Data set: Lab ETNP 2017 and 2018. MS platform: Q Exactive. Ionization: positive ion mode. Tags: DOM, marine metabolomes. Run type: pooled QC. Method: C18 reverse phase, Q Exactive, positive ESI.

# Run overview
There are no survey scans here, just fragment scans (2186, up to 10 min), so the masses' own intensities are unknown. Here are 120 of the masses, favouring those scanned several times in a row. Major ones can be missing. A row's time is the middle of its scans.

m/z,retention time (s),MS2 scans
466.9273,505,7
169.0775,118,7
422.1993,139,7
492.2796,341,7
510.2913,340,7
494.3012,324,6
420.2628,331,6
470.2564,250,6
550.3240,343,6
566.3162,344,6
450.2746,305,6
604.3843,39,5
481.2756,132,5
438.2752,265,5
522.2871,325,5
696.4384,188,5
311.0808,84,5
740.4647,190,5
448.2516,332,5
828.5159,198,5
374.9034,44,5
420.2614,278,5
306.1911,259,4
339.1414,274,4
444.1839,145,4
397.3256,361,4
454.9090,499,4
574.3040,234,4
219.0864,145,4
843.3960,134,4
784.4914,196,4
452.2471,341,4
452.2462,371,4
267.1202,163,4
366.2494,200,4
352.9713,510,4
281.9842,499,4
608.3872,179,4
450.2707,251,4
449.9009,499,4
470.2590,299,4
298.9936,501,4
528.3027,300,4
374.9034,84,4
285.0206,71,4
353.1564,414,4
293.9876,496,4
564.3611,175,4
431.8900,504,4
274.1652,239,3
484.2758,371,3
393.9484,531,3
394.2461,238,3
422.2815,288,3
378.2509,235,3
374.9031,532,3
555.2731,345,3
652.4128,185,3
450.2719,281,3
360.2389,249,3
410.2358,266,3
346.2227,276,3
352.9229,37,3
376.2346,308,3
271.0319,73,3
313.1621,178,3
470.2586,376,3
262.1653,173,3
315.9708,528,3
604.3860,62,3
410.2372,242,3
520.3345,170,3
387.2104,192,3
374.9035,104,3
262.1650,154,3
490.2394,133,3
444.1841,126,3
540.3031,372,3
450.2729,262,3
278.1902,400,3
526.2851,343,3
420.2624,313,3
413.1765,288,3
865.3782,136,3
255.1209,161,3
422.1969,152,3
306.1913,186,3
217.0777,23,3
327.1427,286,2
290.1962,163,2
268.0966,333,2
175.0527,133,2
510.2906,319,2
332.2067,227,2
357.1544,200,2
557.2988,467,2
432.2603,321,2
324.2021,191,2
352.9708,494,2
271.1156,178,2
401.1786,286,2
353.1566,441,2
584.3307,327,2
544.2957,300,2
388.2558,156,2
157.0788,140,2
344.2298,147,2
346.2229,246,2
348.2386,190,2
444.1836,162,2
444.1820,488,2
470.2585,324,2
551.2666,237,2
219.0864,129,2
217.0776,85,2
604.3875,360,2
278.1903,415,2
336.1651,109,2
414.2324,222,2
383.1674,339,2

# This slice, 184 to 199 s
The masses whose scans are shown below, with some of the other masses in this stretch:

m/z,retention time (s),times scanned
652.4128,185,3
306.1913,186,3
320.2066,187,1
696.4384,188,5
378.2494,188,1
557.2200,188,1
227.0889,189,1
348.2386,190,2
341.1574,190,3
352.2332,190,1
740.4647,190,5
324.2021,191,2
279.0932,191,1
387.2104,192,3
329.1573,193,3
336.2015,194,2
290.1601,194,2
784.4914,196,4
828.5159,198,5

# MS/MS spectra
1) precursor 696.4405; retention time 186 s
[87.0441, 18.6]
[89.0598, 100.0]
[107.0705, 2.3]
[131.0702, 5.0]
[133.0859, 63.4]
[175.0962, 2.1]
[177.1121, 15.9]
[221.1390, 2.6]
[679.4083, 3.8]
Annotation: [M+NH4]+ of C30H62O16, probably HO-PEG15-OH, OCCOCCOCCOCCOCCOCCOCCOCCOCCOCCOCCOCCOCCOCCOCCO. (p = 0.89). Class: Organooxygen compounds.
Structure candidates for C30H62O16 [M+NH4]+, most likely first: 0.89 HO-PEG15-OH, OCCOCCOCCOCCOCCOCCOCCOCCOCCOCCOCCOCCOCCOCCOCCO; 0.11 something else

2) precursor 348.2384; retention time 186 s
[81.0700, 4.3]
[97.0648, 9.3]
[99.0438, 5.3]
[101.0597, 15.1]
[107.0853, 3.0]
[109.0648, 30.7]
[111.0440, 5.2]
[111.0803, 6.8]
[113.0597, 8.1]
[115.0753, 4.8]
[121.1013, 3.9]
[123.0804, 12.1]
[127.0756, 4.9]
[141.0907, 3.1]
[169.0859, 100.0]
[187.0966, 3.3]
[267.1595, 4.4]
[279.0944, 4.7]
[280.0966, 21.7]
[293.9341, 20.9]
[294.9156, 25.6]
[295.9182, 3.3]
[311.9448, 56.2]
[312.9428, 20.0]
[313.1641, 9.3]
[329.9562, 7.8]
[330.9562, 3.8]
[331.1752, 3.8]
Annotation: Assigned product ions: 169.0859 C9H13O3+, 113.0597 C6H9O2+, 111.0803 C7H11O+, 109.0648 C7H9O+, 101.0597 C5H9O2+, 97.0648 C6H9O+. Best ion formula, uncertain: C17H34NO6+. (p = 0.83)

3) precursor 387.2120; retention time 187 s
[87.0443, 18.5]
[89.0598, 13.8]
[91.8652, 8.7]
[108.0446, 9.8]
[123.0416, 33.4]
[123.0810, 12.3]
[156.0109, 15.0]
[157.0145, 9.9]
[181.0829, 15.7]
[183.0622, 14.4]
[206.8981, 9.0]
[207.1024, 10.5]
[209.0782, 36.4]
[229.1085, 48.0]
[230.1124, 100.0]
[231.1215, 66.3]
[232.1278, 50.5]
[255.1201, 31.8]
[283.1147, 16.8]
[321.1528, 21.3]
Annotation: Small ions: 108.0446 C6H6NO+, 89.0598 C4H9O2+, 87.0443 C4H7O2+.

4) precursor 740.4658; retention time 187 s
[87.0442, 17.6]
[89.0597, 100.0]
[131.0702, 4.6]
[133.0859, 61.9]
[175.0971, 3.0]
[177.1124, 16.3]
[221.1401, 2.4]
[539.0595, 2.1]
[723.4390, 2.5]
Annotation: Fragments: 177.1124 C8H17O4+, 133.0859 C6H13O3+, 89.0597 C4H9O2+, 87.0442 C4H7O2+. [M+NH4]+ of C32H66O17, probably HO-PEG16-OH, OCCOCCOCCOCCOCCOCCOCCOCCOCCOCCOCCOCCOCCOCCOCCOCCO. (p = 0.83). Class: Organooxygen compounds.
Structure candidates for C32H66O17 [M+NH4]+, most likely first: 0.83 HO-PEG16-OH, OCCOCCOCCOCCOCCOCCOCCOCCOCCOCCOCCOCCOCCOCCOCCOCCO; 0.17 something else

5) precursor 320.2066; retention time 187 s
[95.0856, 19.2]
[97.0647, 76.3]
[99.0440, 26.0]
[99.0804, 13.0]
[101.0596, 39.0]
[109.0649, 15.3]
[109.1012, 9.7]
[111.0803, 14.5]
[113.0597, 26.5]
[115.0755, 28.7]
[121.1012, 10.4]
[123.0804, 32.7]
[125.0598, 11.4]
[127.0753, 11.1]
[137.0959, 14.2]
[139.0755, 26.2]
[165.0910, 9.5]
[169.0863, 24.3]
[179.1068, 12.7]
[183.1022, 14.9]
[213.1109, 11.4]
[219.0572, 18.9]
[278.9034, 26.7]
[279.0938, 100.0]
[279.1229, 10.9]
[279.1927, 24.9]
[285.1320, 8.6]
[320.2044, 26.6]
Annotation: Ion C15H30NO6+, likely [M+NH4]+ of C15H26O6; structure open. This scan alone may not settle the call. (p = 0.75)

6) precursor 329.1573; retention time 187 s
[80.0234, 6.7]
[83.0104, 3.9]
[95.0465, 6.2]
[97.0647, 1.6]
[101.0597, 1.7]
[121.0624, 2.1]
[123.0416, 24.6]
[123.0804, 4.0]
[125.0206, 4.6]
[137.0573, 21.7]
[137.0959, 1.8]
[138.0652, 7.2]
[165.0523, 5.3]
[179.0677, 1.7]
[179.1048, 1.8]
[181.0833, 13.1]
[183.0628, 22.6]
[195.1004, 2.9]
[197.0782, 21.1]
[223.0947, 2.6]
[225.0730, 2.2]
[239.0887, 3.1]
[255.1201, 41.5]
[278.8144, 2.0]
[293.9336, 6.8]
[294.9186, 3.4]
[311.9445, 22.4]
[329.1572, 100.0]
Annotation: Ion C14H26NaO7+, likely [M+Na]+ of C14H26O7; structure open. (p = 0.80)

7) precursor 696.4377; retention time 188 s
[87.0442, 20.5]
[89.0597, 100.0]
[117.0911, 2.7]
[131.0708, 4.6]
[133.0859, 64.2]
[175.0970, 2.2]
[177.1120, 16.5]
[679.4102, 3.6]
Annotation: [M+NH4]+ of C30H62O16, probably HO-PEG15-OH, OCCOCCOCCOCCOCCOCCOCCOCCOCCOCCOCCOCCOCCOCCOCCO. (p = 0.89). Class: Organooxygen compounds.
Structure candidates for C30H62O16 [M+NH4]+, most likely first: 0.89 HO-PEG15-OH, OCCOCCOCCOCCOCCOCCOCCOCCOCCOCCOCCOCCOCCOCCOCCO; 0.11 something else

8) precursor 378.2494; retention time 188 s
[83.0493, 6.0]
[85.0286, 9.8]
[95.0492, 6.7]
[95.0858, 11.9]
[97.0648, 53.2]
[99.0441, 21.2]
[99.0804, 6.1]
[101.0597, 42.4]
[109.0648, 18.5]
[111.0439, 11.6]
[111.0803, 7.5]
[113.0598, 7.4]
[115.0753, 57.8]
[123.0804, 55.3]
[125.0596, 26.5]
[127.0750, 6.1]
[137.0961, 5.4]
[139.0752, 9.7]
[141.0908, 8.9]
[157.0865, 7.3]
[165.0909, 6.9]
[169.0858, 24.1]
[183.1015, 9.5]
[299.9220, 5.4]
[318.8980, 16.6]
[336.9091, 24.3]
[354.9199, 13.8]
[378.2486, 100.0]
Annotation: Small ions: 125.0596 C7H9O2+, 115.0753 C6H11O2+, 101.0597 C5H9O2+, 99.0441 C5H7O2+, 97.0648 C6H9O+. Tentative formulas, best first: C18H36NO7+, score 0.55.

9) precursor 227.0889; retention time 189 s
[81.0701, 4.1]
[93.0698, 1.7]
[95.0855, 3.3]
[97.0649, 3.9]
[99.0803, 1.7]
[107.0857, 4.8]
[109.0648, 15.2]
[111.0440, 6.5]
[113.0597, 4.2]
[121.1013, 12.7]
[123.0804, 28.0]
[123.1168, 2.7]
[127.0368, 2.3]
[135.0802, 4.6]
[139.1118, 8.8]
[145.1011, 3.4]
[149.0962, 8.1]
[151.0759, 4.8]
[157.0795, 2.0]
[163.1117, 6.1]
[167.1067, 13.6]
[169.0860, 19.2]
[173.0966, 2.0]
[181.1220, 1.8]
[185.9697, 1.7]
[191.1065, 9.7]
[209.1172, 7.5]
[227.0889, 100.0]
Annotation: Best ion formula, uncertain: C9H16NaO5+. This ion alone may not settle the call. (p = 0.63)

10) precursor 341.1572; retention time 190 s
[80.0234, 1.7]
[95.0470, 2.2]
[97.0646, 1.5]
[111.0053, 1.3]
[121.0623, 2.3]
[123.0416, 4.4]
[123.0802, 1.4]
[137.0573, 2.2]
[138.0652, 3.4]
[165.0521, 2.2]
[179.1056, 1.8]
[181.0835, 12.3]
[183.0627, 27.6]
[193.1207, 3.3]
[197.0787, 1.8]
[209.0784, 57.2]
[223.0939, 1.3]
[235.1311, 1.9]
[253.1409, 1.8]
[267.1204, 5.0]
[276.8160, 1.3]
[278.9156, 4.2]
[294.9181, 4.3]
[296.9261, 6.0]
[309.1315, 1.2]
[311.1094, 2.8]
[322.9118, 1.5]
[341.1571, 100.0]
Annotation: Ion C15H26NaO7+, likely [M+Na]+ of C15H26O7; structure open. (p = 0.76)

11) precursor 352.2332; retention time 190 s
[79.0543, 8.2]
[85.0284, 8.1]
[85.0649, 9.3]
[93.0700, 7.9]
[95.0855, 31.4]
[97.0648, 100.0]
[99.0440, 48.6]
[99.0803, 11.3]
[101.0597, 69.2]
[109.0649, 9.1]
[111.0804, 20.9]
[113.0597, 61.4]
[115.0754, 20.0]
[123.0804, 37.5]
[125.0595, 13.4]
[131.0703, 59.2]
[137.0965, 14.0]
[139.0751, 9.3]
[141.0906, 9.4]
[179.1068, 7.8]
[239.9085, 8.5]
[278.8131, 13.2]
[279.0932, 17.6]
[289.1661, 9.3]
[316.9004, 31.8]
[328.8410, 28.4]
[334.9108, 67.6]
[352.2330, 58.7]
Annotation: Ion C16H34NO7+, likely [M+NH4]+ of C16H30O7; structure open. (p = 0.81)

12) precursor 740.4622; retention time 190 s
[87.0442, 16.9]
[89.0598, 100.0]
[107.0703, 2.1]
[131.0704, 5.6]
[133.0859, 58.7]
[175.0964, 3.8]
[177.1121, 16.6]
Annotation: [M+NH4]+ of C32H66O17, probably HO-PEG16-OH, OCCOCCOCCOCCOCCOCCOCCOCCOCCOCCOCCOCCOCCOCCOCCOCCO. (p = 0.83). Class: Organooxygen compounds.
Structure candidates for C32H66O17 [M+NH4]+, most likely first: 0.83 HO-PEG16-OH, OCCOCCOCCOCCOCCOCCOCCOCCOCCOCCOCCOCCOCCOCCOCCOCCO; 0.17 something else

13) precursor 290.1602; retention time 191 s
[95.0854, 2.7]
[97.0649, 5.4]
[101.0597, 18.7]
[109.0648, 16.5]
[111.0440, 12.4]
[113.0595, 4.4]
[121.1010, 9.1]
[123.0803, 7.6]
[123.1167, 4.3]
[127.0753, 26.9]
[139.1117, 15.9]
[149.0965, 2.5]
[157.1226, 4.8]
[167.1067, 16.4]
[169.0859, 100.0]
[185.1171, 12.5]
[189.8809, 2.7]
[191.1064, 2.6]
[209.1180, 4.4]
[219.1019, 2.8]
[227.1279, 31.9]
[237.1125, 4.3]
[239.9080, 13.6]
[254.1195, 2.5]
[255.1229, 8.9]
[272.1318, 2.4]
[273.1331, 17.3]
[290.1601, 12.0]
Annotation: Peaks explained: 227.1279 C12H19O4+, 169.0859 C9H13O3+, 127.0753 C7H11O2+. Ion formula C13H24NO6+; adduct and structure open. (p = 0.99)

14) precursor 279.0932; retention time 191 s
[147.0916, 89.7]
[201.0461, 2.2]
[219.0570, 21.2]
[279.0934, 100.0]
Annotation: Best ion formula, uncertain: C18H16OP+. This spectrum alone may not be enough to confirm it. Some main peaks are unassigned, so the spectrum may be mixed.

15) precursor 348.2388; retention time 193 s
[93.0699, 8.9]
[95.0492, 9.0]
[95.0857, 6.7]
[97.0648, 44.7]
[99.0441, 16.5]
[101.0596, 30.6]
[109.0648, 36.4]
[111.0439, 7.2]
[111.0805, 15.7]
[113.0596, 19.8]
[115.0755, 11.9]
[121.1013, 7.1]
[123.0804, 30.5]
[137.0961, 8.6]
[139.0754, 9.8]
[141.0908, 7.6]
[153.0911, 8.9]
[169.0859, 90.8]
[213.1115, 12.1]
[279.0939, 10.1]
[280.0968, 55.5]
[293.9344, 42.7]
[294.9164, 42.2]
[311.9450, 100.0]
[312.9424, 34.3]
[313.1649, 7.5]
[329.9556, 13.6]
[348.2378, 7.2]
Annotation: Best ion formula, uncertain: C17H34NO6+. This scan alone may not settle the call. Some main peaks are unassigned, so the spectrum may be mixed.

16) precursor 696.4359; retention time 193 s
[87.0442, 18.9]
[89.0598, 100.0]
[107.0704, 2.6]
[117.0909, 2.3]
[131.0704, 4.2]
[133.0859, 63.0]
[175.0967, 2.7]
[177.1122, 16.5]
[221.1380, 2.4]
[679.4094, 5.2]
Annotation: [M+NH4]+ of C30H62O16, probably HO-PEG15-OH, OCCOCCOCCOCCOCCOCCOCCOCCOCCOCCOCCOCCOCCOCCOCCO. (p = 0.89). Class: Organooxygen compounds.
Structure candidates for C30H62O16 [M+NH4]+, most likely first: 0.89 HO-PEG15-OH, OCCOCCOCCOCCOCCOCCOCCOCCOCCOCCOCCOCCOCCOCCOCCO; 0.11 something else

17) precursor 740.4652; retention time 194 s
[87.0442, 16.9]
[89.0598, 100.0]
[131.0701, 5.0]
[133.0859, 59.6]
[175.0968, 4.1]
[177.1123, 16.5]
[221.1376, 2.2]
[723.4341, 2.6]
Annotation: Assigned product ions: 133.0859 C6H13O3+, 89.0598 C4H9O2+, 87.0442 C4H7O2+. [M+NH4]+ of C32H66O17, probably HO-PEG16-OH, OCCOCCOCCOCCOCCOCCOCCOCCOCCOCCOCCOCCOCCOCCOCCOCCO. (p = 0.83). Class: Organooxygen compounds.
Structure candidates for C32H66O17 [M+NH4]+, most likely first: 0.83 HO-PEG16-OH, OCCOCCOCCOCCOCCOCCOCCOCCOCCOCCOCCOCCOCCOCCOCCOCCO; 0.17 something else

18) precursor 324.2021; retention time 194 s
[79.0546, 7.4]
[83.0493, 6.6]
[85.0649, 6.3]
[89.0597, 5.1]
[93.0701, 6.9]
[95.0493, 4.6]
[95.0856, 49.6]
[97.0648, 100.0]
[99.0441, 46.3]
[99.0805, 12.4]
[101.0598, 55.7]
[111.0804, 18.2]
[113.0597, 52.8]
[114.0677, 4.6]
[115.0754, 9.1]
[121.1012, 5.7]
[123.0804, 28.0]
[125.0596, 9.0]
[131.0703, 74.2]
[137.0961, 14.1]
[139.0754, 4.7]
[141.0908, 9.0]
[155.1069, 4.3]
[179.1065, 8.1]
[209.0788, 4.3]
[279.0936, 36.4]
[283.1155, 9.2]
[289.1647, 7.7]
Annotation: Peaks explained: 131.0703 C6H11O3+, 97.0648 C6H9O+. Ion C14H30NO7+, likely [M+NH4]+ of C14H26O7; structure open. (p = 0.89)

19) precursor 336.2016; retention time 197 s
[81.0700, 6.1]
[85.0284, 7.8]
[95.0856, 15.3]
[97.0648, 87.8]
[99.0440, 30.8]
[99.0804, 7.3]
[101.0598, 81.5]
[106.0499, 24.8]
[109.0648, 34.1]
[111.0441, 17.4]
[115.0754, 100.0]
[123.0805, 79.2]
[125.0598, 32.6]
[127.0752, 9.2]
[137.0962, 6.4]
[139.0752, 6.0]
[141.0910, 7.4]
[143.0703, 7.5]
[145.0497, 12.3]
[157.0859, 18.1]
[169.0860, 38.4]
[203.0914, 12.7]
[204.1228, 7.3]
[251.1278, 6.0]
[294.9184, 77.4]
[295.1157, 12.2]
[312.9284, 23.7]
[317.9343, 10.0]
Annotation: Ion formula C15H30NO7+; adduct and structure open. This scan alone may not settle the call. (p = 0.96)

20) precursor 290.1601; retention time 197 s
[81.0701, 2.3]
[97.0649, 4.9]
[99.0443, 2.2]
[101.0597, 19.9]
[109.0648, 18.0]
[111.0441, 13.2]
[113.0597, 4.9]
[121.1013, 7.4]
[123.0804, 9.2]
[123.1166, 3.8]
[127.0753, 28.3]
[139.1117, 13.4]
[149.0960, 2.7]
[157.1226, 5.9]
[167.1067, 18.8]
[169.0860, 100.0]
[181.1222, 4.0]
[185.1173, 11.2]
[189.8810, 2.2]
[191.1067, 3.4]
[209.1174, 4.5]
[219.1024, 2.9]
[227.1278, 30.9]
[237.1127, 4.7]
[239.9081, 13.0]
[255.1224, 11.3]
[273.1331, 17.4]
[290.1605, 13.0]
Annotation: Ion formula C13H24NO6+; adduct and structure open. (p = 0.99)

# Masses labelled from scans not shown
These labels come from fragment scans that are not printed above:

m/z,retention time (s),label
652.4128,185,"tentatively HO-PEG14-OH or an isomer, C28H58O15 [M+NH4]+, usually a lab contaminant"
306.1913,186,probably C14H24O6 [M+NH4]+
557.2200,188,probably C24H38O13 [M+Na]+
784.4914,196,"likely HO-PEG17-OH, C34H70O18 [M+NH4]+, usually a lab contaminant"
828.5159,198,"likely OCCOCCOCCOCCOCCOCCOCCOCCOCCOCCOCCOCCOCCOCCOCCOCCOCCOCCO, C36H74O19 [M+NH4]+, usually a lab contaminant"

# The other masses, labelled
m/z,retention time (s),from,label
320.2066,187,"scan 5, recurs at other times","probably C15H26O6 [M+NH4]+ (perhaps background, or a peak's tail)"
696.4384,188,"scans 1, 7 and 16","likely HO-PEG15-OH, C30H62O16 [M+NH4]+, usually a lab contaminant"
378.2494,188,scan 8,unknown
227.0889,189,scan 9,tentatively C9H16NaO5+
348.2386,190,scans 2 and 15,tentatively C17H34NO6+
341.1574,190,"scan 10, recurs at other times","probably C15H26O7 [M+Na]+ (perhaps background, or a peak's tail)"
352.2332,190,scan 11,probably C16H30O7 [M+NH4]+
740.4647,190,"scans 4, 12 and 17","likely HO-PEG16-OH, C32H66O17 [M+NH4]+, usually a lab contaminant"
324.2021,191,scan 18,probably C14H26O7 [M+NH4]+
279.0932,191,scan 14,tentatively C18H16OP+ (the spectrum may be mixed)
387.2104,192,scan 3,unknown
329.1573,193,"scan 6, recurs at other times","probably C14H26O7 [M+Na]+ (perhaps background, or a peak's tail)"
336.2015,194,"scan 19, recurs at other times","probably C15H30NO7+ (perhaps background, or a peak's tail)"
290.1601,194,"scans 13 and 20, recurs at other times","C13H24NO6+ (perhaps background, or a peak's tail)"